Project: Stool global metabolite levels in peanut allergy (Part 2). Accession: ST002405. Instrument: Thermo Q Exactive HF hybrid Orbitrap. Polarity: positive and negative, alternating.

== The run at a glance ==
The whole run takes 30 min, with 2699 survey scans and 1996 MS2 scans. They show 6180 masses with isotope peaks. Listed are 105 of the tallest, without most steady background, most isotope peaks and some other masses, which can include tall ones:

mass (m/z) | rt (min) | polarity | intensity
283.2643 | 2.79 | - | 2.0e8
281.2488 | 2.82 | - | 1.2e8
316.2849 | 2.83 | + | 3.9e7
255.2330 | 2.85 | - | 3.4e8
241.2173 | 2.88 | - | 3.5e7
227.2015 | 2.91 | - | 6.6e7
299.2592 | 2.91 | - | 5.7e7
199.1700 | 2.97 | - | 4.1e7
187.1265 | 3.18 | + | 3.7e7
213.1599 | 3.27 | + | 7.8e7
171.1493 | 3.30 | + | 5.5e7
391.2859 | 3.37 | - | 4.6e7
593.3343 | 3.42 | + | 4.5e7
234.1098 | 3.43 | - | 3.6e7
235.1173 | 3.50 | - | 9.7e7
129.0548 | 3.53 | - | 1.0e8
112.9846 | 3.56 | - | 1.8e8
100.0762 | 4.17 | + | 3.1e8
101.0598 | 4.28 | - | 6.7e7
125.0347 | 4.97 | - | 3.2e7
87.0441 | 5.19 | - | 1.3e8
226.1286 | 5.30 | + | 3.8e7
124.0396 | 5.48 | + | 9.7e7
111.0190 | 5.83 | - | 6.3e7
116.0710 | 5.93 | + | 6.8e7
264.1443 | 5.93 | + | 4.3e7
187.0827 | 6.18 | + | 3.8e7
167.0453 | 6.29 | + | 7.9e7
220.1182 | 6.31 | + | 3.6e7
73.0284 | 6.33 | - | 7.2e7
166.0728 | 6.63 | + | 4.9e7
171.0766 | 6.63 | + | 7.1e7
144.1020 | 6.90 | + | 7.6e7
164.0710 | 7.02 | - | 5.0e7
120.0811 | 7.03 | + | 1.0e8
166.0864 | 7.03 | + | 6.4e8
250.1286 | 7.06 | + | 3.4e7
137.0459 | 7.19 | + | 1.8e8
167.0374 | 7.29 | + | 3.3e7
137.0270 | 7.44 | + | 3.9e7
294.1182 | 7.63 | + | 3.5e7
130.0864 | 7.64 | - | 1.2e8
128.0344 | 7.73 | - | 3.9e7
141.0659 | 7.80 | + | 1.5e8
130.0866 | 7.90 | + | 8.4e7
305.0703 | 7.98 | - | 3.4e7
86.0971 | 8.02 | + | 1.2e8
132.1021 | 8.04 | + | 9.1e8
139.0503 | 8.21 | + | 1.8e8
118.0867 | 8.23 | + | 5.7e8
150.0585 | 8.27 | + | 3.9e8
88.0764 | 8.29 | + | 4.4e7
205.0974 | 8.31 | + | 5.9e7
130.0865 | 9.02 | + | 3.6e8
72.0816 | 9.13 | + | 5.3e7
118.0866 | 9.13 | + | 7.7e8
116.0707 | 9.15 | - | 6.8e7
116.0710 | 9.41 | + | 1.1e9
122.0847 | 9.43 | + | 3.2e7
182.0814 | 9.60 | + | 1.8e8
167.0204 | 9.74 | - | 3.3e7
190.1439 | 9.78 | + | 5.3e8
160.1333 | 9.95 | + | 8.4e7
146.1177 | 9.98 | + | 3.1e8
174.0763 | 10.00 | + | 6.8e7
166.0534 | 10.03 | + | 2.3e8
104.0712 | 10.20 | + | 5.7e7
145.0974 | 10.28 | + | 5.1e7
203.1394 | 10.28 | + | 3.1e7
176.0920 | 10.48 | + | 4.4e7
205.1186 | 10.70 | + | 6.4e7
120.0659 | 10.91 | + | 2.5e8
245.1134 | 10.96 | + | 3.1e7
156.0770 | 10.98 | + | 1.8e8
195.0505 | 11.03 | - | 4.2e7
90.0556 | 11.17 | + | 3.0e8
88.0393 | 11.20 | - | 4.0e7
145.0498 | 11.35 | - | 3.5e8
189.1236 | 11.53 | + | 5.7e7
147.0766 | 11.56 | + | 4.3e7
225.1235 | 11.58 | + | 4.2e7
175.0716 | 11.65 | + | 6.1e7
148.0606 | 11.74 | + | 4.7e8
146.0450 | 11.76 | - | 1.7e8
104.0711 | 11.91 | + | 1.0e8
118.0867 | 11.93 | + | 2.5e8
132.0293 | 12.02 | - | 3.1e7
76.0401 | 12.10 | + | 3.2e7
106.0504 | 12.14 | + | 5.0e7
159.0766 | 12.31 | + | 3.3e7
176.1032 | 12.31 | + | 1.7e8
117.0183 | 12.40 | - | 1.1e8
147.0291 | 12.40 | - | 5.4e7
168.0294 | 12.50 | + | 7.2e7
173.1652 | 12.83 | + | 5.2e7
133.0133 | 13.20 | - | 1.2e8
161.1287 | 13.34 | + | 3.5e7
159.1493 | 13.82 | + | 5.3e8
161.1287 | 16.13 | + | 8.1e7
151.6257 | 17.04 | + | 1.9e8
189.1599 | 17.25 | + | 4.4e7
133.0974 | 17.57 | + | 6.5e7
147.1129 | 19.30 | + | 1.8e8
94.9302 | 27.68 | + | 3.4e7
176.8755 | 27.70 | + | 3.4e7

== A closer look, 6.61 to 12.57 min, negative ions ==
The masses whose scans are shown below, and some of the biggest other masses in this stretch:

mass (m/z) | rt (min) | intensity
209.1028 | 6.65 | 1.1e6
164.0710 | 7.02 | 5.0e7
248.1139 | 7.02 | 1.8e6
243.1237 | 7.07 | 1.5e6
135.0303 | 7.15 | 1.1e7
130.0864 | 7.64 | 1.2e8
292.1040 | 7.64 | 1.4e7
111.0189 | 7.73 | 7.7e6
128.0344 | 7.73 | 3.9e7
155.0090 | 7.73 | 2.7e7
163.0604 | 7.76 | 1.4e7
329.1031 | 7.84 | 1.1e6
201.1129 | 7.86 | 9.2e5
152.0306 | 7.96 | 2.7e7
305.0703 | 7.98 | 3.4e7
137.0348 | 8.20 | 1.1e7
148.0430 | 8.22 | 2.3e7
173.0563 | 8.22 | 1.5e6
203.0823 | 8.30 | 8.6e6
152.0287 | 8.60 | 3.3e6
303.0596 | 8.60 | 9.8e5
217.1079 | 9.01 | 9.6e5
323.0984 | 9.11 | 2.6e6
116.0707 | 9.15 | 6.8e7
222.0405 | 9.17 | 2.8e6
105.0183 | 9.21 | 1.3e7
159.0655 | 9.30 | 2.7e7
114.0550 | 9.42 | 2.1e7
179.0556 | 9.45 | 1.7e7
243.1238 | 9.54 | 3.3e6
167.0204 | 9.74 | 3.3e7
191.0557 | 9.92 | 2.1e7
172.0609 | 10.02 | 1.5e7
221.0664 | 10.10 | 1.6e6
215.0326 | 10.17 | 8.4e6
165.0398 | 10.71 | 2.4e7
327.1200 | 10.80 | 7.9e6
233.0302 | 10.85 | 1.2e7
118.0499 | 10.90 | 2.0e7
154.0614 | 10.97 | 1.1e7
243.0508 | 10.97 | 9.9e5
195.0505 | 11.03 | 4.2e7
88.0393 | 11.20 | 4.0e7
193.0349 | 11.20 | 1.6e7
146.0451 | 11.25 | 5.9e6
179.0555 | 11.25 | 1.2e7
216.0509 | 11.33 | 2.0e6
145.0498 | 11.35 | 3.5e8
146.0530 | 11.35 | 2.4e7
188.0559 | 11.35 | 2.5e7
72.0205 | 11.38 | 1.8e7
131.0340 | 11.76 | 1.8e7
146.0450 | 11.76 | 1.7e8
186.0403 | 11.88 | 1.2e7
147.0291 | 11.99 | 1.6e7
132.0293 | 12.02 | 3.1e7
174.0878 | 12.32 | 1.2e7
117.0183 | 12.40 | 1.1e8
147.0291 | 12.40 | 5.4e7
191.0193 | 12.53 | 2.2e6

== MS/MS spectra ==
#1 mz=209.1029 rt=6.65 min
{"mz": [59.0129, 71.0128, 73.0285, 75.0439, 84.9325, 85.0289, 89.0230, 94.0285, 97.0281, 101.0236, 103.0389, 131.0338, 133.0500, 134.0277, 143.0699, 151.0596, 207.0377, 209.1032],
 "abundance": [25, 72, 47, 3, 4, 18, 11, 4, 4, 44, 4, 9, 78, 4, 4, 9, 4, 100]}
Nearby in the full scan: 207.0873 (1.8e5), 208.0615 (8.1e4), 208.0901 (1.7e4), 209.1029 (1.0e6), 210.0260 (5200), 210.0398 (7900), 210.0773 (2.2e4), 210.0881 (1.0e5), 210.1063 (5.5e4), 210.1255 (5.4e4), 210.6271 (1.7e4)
Fragments: 133.0500 C5H9O4-, 101.0236 C4H5O3-, 85.0289 C4H5O2-. Ion C8H17O6-, likely [M-H]- of C8H18O6; structure open.

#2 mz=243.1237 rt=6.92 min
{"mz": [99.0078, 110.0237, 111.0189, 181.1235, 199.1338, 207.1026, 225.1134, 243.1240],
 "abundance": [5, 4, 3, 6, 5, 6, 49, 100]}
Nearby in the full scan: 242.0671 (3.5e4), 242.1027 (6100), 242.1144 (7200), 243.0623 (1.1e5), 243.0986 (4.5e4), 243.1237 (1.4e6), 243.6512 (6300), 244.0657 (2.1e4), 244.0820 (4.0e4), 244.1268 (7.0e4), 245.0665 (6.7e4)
Neutral losses: H2O to 225.1134, 2 H2O to 207.1026, CO2 to 199.1338. Ion C12H19O5-, likely [M-H]- of C12H20O5; structure open. This scan alone may not settle the call.

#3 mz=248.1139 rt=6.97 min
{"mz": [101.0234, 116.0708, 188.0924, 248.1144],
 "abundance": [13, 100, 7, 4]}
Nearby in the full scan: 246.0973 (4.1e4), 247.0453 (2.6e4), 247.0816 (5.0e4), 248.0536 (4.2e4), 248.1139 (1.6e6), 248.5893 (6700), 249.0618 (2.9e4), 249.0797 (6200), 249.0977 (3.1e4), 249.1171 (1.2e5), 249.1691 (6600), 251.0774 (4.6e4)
Neutral losses: C5H8O4 to 116.0708. Best ion formula, uncertain: C10H18NO6-. This ion alone may not settle the call.

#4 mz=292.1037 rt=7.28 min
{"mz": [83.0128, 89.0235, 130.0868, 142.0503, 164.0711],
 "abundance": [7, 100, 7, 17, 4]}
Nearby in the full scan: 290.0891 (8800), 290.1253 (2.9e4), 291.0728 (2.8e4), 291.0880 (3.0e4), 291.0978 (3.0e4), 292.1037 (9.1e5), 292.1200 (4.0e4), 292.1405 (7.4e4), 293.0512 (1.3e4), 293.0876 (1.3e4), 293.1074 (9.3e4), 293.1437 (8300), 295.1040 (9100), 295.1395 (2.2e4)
Neutral formula C11H19NO8 ([M-H]-); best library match N-Acetylmuramic Acid, SMILES CC(=O)NC1C(O)OC(CO)C(O)C1OC(C)C(=O)O.

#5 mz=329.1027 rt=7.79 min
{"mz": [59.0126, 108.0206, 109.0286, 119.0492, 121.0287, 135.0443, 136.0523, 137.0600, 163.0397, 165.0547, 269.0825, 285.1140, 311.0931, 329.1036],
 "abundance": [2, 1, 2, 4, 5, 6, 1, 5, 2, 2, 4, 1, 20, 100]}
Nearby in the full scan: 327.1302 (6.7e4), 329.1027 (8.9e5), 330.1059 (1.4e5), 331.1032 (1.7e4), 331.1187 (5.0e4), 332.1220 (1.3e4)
Fragment formulas: 311.0931 C18H15O5-, 121.0287 C7H5O2-. The ion is C18H17O6-.

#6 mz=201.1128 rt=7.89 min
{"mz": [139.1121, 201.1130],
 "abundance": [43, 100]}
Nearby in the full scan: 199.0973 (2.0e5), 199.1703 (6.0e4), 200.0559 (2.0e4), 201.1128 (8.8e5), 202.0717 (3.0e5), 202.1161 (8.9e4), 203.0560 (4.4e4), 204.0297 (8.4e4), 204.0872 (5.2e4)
Ion C10H17O4-, likely [M-H]- of C10H18O4; structure open.

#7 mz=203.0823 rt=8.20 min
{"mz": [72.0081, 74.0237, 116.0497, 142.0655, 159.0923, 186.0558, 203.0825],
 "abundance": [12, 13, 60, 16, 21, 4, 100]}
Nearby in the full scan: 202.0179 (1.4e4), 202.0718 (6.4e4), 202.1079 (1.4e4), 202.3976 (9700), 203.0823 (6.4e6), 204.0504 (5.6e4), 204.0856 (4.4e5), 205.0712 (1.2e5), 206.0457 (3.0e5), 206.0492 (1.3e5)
Losses: H3N (ammonia) to 186.0558, CO2 (carbon dioxide) to 159.0923. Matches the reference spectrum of Tryptophan. Formula C11H12N2O2, ion [M-H]-, structure NC(Cc1c[nH]c2ccccc12)C(=O)O.

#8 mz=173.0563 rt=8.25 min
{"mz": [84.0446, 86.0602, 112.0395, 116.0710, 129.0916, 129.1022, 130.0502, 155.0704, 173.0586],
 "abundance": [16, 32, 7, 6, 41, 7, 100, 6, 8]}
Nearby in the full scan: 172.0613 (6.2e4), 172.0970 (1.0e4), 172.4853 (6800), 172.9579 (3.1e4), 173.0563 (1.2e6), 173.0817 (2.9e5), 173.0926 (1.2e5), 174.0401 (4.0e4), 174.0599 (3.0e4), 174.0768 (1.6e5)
Neutral losses: HNCO to 130.0502. Best ion formula, uncertain: C6H9N2O4-.

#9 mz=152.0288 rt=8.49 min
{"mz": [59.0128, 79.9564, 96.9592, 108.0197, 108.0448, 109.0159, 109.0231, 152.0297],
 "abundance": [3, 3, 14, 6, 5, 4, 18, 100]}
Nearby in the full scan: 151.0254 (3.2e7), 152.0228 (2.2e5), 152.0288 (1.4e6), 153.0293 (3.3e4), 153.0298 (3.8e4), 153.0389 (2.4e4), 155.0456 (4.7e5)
Neutral losses: HNCO to 109.0231. Formula: undetermined. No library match.

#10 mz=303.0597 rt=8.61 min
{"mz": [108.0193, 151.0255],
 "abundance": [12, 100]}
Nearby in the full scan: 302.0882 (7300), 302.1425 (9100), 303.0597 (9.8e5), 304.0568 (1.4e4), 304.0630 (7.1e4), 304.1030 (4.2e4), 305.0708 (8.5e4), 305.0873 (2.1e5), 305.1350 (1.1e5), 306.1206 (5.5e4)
The ion is C10H7N8O4-. This scan alone may not settle the call.

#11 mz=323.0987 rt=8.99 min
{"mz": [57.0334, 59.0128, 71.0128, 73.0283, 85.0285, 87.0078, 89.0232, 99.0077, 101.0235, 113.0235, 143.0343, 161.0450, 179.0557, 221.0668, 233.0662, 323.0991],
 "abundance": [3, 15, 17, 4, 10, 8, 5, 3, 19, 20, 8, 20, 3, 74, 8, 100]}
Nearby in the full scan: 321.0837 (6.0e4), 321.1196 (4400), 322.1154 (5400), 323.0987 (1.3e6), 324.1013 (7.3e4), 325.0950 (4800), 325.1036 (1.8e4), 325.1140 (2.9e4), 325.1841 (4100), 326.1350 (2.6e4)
Neutral losses: C6H10O5 to 161.0450, C6H12O6 to 143.0343. The ion is C12H19O10-. This scan alone may not settle the call.

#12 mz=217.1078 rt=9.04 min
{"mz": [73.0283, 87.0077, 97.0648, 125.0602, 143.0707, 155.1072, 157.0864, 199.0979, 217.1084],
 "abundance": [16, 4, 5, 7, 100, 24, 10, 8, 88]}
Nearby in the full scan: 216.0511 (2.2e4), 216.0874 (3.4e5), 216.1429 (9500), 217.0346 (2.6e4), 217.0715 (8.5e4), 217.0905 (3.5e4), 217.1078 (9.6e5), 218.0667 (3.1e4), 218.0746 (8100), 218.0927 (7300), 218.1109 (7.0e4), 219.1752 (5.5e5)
Assigned ions: 199.0979 C10H15O4-, 157.0864 C8H13O3-, 155.1072 C9H15O2-, 143.0707 C7H11O3-. The ion is C10H17O5-.

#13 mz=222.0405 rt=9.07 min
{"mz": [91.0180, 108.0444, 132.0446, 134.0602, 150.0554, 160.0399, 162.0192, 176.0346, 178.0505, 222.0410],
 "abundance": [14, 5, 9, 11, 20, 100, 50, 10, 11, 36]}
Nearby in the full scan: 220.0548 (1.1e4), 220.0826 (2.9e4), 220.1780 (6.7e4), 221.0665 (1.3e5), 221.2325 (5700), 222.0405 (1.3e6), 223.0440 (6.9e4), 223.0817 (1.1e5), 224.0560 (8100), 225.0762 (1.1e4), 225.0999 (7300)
Assigned product ions: 178.0505 C9H8NO3-, 176.0346 C9H6NO3-, 160.0399 C9H6NO2-, 150.0554 C8H8NO2-. The ion is C10H8NO5-.

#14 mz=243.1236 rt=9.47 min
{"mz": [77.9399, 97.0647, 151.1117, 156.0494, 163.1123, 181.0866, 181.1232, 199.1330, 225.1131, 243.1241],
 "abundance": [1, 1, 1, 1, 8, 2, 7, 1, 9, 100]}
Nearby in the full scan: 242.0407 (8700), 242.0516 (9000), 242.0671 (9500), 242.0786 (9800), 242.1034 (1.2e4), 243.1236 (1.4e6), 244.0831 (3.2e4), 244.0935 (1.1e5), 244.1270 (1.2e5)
Assigned ions: 225.1131 C12H17O4-, 163.1123 C11H15O-. Ion C12H19O5-, likely [M-H]- of C12H20O5; structure open.

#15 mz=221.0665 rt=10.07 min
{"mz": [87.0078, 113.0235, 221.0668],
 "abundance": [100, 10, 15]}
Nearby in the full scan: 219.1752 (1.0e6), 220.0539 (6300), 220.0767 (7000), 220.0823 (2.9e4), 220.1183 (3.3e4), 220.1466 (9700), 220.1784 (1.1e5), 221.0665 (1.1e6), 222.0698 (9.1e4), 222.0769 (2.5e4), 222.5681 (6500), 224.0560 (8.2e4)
Ion C8H13O7-, likely [M-H]- of C8H14O7; structure open.

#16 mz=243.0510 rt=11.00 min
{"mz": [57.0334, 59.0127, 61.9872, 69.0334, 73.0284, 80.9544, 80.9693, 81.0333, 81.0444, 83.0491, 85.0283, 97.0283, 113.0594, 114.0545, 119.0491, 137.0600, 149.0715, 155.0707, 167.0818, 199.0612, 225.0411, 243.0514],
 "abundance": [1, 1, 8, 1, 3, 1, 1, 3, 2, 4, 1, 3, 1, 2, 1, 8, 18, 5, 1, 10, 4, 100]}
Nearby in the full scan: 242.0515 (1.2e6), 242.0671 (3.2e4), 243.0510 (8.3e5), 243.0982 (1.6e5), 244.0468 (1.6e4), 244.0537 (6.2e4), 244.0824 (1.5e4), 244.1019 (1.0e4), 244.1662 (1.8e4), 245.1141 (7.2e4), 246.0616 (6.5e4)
Neutral losses: H2O to 225.0411, CO2 to 199.0612. Assigned product ions: 225.0411 C10H9O6-, 199.0612 C9H11O5-, 155.0707 C8H11O3-. Best ion formula, uncertain: C10H11O7-.

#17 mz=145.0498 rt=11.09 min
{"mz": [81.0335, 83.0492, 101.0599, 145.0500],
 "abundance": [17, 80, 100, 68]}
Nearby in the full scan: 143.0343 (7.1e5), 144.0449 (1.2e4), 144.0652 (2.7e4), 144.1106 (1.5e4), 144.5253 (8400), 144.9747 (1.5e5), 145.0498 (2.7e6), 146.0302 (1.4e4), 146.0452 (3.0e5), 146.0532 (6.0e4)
Neutral losses: CO2 to 101.0599, CH2O2 + H2O to 81.0335. The ion is C6H9O4-. This scan alone may not settle the call.

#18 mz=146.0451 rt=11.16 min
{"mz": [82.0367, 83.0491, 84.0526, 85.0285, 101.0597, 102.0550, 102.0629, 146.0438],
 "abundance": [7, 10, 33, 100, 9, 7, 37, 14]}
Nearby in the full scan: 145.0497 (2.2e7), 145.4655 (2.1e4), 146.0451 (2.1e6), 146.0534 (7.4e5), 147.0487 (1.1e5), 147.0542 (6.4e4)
Best ion formula, uncertain: C5H8NO4-. This scan alone may not settle the call.

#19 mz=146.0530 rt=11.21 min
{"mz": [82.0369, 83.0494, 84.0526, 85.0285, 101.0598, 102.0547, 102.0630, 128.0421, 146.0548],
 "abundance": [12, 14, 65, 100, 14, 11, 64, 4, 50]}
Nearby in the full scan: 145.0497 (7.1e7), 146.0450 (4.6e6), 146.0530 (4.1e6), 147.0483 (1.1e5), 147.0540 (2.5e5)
Neutral losses: CO2 to 102.0630. Formula: undetermined. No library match. The spectrum may be mixed.

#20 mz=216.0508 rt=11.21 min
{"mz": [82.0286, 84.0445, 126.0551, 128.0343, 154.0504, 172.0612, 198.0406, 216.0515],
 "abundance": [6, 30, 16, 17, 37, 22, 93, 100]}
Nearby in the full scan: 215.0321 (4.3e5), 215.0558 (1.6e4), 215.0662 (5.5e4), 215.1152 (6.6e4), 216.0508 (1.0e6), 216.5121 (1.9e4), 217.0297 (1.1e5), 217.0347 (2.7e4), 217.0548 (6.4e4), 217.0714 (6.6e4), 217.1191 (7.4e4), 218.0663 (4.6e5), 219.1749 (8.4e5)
Neutral losses: H2O to 198.0406, CO2 to 172.0612. Formula: undetermined. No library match.

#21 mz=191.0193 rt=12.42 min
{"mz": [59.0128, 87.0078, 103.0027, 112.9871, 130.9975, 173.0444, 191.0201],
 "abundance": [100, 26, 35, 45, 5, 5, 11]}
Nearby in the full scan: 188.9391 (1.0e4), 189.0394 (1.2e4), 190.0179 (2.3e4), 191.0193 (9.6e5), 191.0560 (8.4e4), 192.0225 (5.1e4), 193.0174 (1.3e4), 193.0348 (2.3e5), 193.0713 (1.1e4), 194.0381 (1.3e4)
Best ion formula, uncertain: C6H7O7-. This ion alone may not settle the call.

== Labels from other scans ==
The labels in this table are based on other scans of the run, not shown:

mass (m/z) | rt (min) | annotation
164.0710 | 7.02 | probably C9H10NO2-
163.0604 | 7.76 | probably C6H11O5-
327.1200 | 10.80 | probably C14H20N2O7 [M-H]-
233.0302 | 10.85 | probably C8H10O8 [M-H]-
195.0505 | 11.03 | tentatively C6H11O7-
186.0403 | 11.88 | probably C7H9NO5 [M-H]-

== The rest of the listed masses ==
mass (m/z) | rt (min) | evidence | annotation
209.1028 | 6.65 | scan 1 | probably C8H18O6 [M-H]-
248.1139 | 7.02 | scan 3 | tentatively C10H18NO6-
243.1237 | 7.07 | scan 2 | probably C12H20O5 [M-H]-
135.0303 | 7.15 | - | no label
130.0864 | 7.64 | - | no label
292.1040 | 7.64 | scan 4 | putatively N-Acetylmuramic Acid, C11H19NO8 [M-H]-
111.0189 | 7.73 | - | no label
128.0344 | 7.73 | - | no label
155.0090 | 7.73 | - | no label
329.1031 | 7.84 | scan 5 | C18H17O6-
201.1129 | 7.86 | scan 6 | probably C10H18O4 [M-H]-
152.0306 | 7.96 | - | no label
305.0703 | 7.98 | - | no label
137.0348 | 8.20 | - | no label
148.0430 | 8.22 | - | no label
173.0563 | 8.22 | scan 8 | tentatively C6H9N2O4-
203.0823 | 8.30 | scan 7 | putatively Tryptophan, C11H12N2O2 [M-H]-
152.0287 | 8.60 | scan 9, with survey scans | probably an isotope peak of 151.0254
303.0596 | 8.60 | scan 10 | probably C10H7N8O4-
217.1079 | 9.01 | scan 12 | C10H17O5-
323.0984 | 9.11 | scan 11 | probably C12H19O10-
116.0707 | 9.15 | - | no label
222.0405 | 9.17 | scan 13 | C10H8NO5-
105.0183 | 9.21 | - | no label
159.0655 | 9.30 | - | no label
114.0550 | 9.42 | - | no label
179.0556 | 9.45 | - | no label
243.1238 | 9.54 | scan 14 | probably C12H20O5 [M-H]-
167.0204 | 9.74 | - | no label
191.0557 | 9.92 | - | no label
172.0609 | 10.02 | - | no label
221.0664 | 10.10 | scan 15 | probably C8H14O7 [M-H]-
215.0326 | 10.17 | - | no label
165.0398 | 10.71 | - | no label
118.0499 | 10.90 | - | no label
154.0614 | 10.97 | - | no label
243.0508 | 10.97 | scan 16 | tentatively C10H11O7-
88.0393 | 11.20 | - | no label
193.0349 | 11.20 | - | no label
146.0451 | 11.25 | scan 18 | tentatively C5H8NO4-
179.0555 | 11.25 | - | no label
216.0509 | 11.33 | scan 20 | no label
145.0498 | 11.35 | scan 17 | probably C6H9O4-
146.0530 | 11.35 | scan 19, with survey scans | probably an isotope peak of 145.0498
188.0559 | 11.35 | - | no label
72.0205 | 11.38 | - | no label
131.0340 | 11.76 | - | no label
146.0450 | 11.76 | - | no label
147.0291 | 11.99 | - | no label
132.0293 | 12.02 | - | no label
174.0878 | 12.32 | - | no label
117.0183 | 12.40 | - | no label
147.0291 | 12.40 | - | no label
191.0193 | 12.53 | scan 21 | tentatively C6H7O7-